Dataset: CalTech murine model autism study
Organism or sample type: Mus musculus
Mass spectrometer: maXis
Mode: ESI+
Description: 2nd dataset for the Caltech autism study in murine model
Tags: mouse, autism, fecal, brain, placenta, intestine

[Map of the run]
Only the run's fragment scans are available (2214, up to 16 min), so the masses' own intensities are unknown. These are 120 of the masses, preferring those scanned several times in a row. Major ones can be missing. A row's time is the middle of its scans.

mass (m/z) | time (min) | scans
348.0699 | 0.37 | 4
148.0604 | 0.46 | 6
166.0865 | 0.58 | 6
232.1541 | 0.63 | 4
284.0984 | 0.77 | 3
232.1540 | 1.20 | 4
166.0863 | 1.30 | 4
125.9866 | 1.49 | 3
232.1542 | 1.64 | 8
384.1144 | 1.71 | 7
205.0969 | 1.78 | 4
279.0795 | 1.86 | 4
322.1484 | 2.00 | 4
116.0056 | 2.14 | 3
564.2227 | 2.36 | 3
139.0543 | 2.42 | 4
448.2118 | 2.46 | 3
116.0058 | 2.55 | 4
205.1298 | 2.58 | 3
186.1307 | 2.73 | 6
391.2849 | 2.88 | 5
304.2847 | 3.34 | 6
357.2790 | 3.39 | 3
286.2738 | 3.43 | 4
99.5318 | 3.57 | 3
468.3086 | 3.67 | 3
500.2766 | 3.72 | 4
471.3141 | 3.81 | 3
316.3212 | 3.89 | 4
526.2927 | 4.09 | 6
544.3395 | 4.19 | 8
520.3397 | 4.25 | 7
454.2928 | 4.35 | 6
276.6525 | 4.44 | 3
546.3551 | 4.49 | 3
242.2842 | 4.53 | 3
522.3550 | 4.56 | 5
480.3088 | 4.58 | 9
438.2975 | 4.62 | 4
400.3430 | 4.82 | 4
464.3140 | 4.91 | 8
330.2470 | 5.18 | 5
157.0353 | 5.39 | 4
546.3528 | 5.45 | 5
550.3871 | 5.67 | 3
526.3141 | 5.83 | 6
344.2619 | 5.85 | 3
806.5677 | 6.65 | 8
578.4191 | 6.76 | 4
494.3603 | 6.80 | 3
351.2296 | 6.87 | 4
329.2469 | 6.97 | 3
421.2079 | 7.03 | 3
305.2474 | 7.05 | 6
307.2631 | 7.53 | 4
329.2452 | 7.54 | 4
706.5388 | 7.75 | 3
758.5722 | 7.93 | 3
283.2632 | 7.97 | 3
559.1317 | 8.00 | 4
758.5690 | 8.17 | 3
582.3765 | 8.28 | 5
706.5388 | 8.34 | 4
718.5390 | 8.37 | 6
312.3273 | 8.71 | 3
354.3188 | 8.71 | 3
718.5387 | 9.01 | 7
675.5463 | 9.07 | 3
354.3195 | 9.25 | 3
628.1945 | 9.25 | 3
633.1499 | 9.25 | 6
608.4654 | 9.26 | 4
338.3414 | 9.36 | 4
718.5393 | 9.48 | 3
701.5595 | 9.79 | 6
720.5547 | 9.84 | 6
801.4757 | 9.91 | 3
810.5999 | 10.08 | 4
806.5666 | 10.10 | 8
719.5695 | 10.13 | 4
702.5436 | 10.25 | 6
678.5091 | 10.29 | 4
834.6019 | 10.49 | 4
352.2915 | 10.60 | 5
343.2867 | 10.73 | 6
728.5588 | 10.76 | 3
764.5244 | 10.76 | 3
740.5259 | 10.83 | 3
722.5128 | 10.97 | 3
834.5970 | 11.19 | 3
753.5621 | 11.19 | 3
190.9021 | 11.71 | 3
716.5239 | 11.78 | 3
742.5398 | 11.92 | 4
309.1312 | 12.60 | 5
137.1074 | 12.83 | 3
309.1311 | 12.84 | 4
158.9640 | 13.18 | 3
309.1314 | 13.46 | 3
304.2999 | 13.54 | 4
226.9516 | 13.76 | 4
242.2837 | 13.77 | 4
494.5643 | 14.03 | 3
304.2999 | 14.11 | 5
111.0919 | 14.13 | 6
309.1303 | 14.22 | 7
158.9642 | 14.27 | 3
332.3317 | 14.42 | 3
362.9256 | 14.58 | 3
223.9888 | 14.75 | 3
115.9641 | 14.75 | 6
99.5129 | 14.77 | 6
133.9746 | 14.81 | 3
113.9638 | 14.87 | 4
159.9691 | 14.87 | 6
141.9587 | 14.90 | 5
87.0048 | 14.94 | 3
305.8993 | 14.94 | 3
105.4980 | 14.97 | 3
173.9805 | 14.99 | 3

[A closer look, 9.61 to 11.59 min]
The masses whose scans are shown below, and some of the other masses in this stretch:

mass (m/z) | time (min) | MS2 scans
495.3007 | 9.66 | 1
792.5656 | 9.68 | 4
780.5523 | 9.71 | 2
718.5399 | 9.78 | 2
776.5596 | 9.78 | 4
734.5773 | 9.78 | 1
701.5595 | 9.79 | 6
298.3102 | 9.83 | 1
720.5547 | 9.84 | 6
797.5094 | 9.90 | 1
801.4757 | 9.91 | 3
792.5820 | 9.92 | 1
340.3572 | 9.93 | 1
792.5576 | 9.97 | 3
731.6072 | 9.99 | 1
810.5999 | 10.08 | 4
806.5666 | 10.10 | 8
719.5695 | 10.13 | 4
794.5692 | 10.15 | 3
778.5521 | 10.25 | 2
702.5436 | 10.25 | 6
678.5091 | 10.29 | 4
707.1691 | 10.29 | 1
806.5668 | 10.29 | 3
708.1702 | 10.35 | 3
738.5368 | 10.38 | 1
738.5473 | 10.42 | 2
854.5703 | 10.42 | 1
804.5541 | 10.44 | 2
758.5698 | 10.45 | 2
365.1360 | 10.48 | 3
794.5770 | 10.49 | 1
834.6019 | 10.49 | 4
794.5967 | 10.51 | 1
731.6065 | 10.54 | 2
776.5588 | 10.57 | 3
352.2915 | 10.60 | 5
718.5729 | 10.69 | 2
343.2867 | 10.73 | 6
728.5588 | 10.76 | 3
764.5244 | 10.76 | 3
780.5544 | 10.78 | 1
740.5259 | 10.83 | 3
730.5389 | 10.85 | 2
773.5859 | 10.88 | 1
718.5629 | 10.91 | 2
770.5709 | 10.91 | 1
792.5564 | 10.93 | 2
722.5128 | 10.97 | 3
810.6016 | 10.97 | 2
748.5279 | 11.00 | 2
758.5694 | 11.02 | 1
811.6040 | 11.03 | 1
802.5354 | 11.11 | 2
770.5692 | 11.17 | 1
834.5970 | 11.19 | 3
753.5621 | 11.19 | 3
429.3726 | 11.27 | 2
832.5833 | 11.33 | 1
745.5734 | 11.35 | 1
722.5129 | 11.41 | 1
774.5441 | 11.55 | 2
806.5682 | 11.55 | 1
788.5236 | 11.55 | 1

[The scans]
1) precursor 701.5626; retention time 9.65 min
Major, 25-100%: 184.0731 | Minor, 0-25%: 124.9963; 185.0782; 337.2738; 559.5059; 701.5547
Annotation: Fragments are those of a sphingomyelin. Mass fits SM 34:2;O2, C39H77N2O6P, as [M+H]+. Only the total of carbons and double bonds is known.
Peaks: 701.5547: precursor | 184.0731: C5H15NO4P+

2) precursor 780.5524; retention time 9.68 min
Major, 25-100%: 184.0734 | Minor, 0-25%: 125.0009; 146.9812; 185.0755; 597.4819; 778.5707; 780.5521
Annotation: Likely formula C44H78NO8P ([M+H]+, ion C44H79NO8P+). Class: Glycerophospholipids.
Peaks: 780.5521: precursor | 184.0734: C5H15NO4P+

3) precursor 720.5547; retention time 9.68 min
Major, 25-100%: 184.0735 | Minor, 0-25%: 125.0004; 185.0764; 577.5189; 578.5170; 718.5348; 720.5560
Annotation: Fragments are those of a phosphatidylcholine. Mass fits PC 31:0, C39H78NO8P, as [M+H]+.
Peaks: 720.5560: precursor | 577.5189: C37H69O4+ | 184.0735: C5H15NO4P+ | 125.0004: C2H6O4P+

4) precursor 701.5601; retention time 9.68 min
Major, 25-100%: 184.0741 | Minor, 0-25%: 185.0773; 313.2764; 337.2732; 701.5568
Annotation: SM 34:2;O2, C39H77N2O6P, [M+H]+; sphingomyelin by its class-specific fragments.

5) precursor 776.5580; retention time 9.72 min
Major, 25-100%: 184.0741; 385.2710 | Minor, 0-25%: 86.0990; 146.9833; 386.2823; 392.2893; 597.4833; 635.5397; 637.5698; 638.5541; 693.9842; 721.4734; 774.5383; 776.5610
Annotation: Ion formula C45H79NO7P+; adduct and structure open. Class: Glycerophospholipids.
Peaks: 776.5610: precursor | 635.5397: C43H71O3+ | 392.2893: C20H43NO4P+ | 146.9833: C4H4O4P+

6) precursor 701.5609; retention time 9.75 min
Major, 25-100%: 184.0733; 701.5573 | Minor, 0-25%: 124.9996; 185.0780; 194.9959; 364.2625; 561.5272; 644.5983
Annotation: Fragments are those of a sphingomyelin. Mass fits SM 34:2;O2, C39H77N2O6P, as [M+H]+. Only the total of carbons and double bonds is known.
Peaks: 701.5573: precursor | 184.0733: C5H15NO4P+ | 124.9996: C2H6O4P+

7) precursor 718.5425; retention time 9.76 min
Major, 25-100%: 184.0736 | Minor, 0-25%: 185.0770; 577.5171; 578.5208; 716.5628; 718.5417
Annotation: Ion formula C39H77NO8P+; adduct and structure open. Class: Glycerophospholipids.
Peaks: 718.5417: precursor | 577.5171: C37H69O4+ | 184.0736: C5H15NO4P+

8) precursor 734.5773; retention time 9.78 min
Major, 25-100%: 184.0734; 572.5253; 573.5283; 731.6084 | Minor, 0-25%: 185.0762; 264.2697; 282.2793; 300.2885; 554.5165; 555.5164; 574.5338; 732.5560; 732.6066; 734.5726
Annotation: Mass differences fit C6H10O5 to 572.5253, C6H12O6 to 554.5165.

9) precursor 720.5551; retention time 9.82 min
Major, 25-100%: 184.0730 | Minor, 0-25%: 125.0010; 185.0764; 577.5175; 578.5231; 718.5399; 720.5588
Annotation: [M+H]+ of PC 31:0, C39H78NO8P (rule-based lipid annotation).
Peaks: 720.5588: precursor | 578.5231: C33H73NO4P+ | 577.5175: C37H69O4+ | 184.0730: C5H15NO4P+

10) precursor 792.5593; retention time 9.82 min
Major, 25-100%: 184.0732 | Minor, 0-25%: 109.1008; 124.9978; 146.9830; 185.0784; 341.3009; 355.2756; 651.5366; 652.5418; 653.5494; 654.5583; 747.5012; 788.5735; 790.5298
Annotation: Ion formula C45H79NO8P+; adduct and structure open. Class: Glycerophospholipids.
Peaks: 653.5494: C43H73O4+ | 652.5418: C39H75NO4P+ | 651.5366: C43H71O4+ | 184.0732: C5H15NO4P+ | 146.9830: C4H4O4P+

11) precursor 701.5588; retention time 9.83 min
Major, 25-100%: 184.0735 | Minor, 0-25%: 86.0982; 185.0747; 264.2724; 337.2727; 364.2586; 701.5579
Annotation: Level 3: SM 34:2;O2 | C39H77N2O6P | [M+H]+. Only the total of carbons and double bonds is known.
Peaks: 701.5579: precursor | 184.0735: C5H15NO4P+

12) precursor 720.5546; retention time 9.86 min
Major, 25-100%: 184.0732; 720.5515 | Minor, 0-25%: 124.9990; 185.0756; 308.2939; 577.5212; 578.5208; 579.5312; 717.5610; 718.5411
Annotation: phosphatidylcholine; PC 31:0; C39H78NO8P; [M+H]+. Sum composition; the individual chains are not resolved.
Peaks: 720.5515: precursor | 577.5212: C37H69O4+ | 184.0732: C5H15NO4P+

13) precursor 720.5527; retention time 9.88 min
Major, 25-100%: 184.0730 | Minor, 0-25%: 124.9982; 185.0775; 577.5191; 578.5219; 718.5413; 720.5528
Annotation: PC 31:0, C39H78NO8P, [M+H]+; phosphatidylcholine by its class-specific fragments. Only the total of carbons and double bonds is known.
Peaks: 720.5528: precursor | 577.5191: C37H69O4+ | 184.0730: C5H15NO4P+

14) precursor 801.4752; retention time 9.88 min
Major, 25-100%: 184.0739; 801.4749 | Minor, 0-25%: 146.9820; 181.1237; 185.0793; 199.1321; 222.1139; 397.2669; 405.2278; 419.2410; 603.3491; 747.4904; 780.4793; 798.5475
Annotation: No annotation.

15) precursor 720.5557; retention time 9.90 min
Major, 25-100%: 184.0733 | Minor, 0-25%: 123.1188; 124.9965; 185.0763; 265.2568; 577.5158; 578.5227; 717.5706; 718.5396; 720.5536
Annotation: Lipid: PC 31:0 (C39H78NO8P, [M+H]+).
Peaks: 720.5536: precursor | 578.5227: C33H73NO4P+ | 577.5158: C37H69O4+ | 184.0733: C5H15NO4P+

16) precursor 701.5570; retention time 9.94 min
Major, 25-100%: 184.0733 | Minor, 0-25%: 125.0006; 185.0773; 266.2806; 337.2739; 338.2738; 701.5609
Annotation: sphingomyelin; SM 34:2;O2; C39H77N2O6P; [M+H]+. Sum composition; the individual chains are not resolved.
Peaks: 701.5609: precursor | 184.0733: C5H15NO4P+ | 125.0006: C2H6O4P+

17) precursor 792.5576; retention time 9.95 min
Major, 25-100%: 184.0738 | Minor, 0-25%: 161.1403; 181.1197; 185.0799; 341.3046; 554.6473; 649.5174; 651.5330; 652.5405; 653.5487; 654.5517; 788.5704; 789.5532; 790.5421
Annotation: Ion formula C45H79NO8P+; adduct and structure open. Class: Glycerophospholipids.
Peaks: 653.5487: C43H73O4+ | 652.5405: C39H75NO4P+ | 651.5330: C43H71O4+ | 184.0738: C5H15NO4P+

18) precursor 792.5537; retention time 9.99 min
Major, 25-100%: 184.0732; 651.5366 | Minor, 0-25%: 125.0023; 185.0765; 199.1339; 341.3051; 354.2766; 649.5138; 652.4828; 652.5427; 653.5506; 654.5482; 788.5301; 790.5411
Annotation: Best ion formula, uncertain: C45H79NO8P+. Class: Glycerophospholipids.
Peaks: 653.5506: C43H73O4+ | 651.5366: C43H71O4+ | 199.1339: C11H19O3+ | 184.0732: C5H15NO4P+

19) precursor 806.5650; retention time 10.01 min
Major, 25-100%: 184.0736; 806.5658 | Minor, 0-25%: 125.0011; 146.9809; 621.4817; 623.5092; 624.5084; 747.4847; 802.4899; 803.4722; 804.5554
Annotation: Likely formula C46H80NO8P ([M+H]+, ion C46H81NO8P+). Class: Glycerophospholipids.
Peaks: 806.5658: precursor | 184.0736: C5H15NO4P+

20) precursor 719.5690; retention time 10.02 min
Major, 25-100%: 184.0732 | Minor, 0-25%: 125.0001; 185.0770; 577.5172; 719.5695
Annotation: Likely formula C39H79N2O7P ([M+H]+, ion C39H80N2O7P+).
Peaks: 719.5695: precursor | 184.0732: C5H15NO4P+

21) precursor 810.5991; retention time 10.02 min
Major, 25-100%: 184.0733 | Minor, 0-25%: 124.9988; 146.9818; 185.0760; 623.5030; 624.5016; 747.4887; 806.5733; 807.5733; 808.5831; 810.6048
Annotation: Likely formula C46H84NO8P ([M+H]+, ion C46H85NO8P+). Class: Glycerophospholipids.
Peaks: 810.6048: precursor | 184.0733: C5H15NO4P+ | 124.9988: C2H6O4P+

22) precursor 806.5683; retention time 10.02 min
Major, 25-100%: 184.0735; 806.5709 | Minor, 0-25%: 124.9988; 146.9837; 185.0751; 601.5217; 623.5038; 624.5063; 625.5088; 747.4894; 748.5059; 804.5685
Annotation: Likely formula C46H80NO8P ([M+H]+, ion C46H81NO8P+). Class: Glycerophospholipids.
Peaks: 806.5709: precursor | 747.4894: C43H72O8P+ (loss of C3H9N) | 184.0735: C5H15NO4P+ | 146.9837: C4H4O4P+

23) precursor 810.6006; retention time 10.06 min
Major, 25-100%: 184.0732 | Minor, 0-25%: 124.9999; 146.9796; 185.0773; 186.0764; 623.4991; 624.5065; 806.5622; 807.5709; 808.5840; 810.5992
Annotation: Likely formula C46H84NO8P ([M+H]+, ion C46H85NO8P+). Class: Glycerophospholipids.
Peaks: 810.5992: precursor | 184.0732: C5H15NO4P+ | 124.9999: C2H6O4P+

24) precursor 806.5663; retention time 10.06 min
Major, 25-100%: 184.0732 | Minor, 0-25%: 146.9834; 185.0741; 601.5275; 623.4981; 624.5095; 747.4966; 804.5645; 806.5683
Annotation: Likely formula C46H80NO8P ([M+H]+, ion C46H81NO8P+). Class: Glycerophospholipids.
Peaks: 806.5683: precursor | 747.4966: C43H72O8P+ (loss of C3H9N) | 184.0732: C5H15NO4P+ | 146.9834: C4H4O4P+

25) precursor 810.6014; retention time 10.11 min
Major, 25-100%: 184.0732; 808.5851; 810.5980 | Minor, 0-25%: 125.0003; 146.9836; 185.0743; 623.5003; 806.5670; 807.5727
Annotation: Likely formula C46H84NO8P ([M+H]+, ion C46H85NO8P+). Class: Glycerophospholipids.
Peaks: 810.5980: precursor | 184.0732: C5H15NO4P+

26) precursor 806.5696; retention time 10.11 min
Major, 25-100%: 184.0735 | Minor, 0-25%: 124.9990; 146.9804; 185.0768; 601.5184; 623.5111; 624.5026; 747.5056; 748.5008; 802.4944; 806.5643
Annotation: Likely formula C46H80NO8P ([M+H]+, ion C46H81NO8P+). Class: Glycerophospholipids.
Peaks: 184.0735: C5H15NO4P+ | 124.9990: C2H6O4P+

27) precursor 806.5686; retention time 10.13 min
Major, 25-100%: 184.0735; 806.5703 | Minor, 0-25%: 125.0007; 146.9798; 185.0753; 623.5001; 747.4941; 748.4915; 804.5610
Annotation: Likely formula C46H80NO8P ([M+H]+, ion C46H81NO8P+). Class: Glycerophospholipids.
Peaks: 806.5703: precursor | 748.4915: C42H71NO8P+ (loss of C4H10) | 747.4941: C43H72O8P+ (loss of C3H9N) | 184.0735: C5H15NO4P+ | 125.0007: C2H6O4P+

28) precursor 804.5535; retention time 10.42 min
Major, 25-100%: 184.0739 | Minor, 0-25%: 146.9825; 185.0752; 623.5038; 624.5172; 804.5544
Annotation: Likely formula C46H78NO8P ([M+H]+, ion C46H79NO8P+). Class: Glycerophospholipids.
Peaks: 804.5544: precursor | 184.0739: C5H15NO4P+

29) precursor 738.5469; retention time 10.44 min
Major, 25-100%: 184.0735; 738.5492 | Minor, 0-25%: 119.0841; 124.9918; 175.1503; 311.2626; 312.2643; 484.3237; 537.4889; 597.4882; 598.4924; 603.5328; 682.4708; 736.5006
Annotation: ether phosphatidylcholine; PC O-34:5; C42H76NO7P; [M+H]+. Sum composition; the individual chains are not resolved.
Peaks: 738.5492: precursor | 603.5328: C39H71O4+ | 537.4889: C34H65O4+ | 184.0735: C5H15NO4P+

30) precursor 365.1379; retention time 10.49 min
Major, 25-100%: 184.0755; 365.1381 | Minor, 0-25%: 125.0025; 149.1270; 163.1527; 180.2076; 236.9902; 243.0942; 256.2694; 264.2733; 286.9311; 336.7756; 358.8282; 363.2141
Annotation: By mass alone: 149.1270 C6H17N2O2+.

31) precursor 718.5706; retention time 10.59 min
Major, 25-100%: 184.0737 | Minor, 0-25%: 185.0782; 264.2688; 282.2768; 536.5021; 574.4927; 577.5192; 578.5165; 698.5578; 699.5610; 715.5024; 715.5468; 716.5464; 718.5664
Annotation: Lipid: PC O-32:1 (C40H80NO7P, [M+H]+). Only the total of carbons and double bonds is known.
Peaks: 718.5664: precursor | 577.5192: C37H69O4+ | 574.4927: C33H69NO4P+ | 536.5021: C34H66NO3+ | 264.2688: C18H34N+ | 184.0737: C5H15NO4P+

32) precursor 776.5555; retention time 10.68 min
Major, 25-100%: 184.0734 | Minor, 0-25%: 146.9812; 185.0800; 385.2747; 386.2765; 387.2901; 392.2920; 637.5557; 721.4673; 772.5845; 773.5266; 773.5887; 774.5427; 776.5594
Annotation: Best ion formula, uncertain: C45H79NO7P+.
Peaks: 776.5594: precursor | 637.5557: C43H73O3+ | 387.2901: C25H39O3+ | 385.2747: C25H37O3+ | 185.0800: C9H13O4+ | 184.0734: C5H15NO4P+

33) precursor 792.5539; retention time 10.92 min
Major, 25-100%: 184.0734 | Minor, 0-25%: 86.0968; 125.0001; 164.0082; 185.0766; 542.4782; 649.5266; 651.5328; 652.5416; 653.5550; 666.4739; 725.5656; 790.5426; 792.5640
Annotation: Ion formula C43H80NNaO8P+; adduct and structure open. Class: Glycerophospholipids. Another ion of the same compound would help confirm this.
Peaks: 164.0082: C2H8NNaO4P+

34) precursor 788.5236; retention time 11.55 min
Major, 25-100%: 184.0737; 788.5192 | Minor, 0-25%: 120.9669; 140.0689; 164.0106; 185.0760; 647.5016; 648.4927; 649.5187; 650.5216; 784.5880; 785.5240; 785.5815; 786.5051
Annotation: Best ion formula, uncertain: C45H75NO8P+. Class: Glycerophospholipids.
Peaks: 788.5192: precursor | 649.5187: C43H69O4+ | 647.5016: C43H67O4+ | 184.0737: C5H15NO4P+ | 164.0106: C4H7NO4P+

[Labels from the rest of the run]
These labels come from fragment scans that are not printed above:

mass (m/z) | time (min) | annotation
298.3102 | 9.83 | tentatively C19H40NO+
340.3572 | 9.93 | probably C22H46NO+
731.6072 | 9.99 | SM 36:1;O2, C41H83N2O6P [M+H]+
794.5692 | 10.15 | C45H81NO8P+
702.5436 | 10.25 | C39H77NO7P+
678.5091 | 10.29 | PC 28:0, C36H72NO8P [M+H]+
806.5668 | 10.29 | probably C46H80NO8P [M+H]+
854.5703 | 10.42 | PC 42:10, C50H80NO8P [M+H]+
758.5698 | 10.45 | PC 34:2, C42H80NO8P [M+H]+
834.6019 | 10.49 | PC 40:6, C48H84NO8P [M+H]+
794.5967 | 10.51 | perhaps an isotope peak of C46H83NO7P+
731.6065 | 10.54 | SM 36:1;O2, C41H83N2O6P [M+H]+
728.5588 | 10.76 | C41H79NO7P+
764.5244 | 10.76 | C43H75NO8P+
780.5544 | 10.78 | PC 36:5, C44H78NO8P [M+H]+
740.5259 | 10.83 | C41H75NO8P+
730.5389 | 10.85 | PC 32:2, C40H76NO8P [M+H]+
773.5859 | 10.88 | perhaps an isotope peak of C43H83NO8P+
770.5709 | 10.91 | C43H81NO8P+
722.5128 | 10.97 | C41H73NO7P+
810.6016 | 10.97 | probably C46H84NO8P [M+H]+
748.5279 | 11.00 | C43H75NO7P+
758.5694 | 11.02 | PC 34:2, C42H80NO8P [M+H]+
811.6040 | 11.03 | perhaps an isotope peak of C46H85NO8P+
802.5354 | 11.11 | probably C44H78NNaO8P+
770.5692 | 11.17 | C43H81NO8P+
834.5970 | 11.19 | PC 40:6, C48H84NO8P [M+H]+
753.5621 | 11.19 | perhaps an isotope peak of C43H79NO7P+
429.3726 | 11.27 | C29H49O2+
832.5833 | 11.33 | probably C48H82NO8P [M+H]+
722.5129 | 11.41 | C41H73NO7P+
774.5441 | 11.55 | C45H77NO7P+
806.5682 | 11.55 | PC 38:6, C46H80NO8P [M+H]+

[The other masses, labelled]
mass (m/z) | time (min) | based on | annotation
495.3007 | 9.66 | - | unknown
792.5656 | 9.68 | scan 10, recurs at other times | C45H79NO8P+ (perhaps background, or a peak's tail)
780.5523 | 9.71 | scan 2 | probably C44H78NO8P [M+H]+
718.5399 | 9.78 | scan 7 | C39H77NO8P+
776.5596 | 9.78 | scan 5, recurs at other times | C45H79NO7P+ (perhaps background, or a peak's tail)
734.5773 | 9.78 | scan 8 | unknown
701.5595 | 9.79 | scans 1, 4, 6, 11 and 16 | SM 34:2;O2, C39H77N2O6P [M+H]+
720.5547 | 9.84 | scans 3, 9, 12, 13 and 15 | PC 31:0, C39H78NO8P [M+H]+
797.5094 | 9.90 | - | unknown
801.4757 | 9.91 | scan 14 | unknown
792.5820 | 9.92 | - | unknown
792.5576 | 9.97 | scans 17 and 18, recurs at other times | C45H79NO8P+ (perhaps background, or a peak's tail)
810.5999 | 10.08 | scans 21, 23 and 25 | probably C46H84NO8P [M+H]+
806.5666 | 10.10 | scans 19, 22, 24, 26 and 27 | probably C46H80NO8P [M+H]+
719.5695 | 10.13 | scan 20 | probably C39H79N2O7P [M+H]+
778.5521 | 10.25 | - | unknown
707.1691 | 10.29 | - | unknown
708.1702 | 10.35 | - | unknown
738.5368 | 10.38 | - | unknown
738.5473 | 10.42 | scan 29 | PC O-34:5, C42H76NO7P [M+H]+
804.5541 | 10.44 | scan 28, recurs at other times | probably C46H78NO8P [M+H]+ (perhaps background, or a peak's tail)
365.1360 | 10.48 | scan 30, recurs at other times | unknown (perhaps background, or a peak's tail)
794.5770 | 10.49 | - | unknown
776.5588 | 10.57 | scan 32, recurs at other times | tentatively C45H79NO7P+ (perhaps background, or a peak's tail)
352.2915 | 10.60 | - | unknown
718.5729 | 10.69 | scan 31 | PC O-32:1, C40H80NO7P [M+H]+
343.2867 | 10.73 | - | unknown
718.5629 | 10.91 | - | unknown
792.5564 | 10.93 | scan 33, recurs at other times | probably C43H80NNaO8P+ (perhaps background, or a peak's tail)
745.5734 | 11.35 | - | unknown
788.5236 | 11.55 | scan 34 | tentatively C45H75NO8P+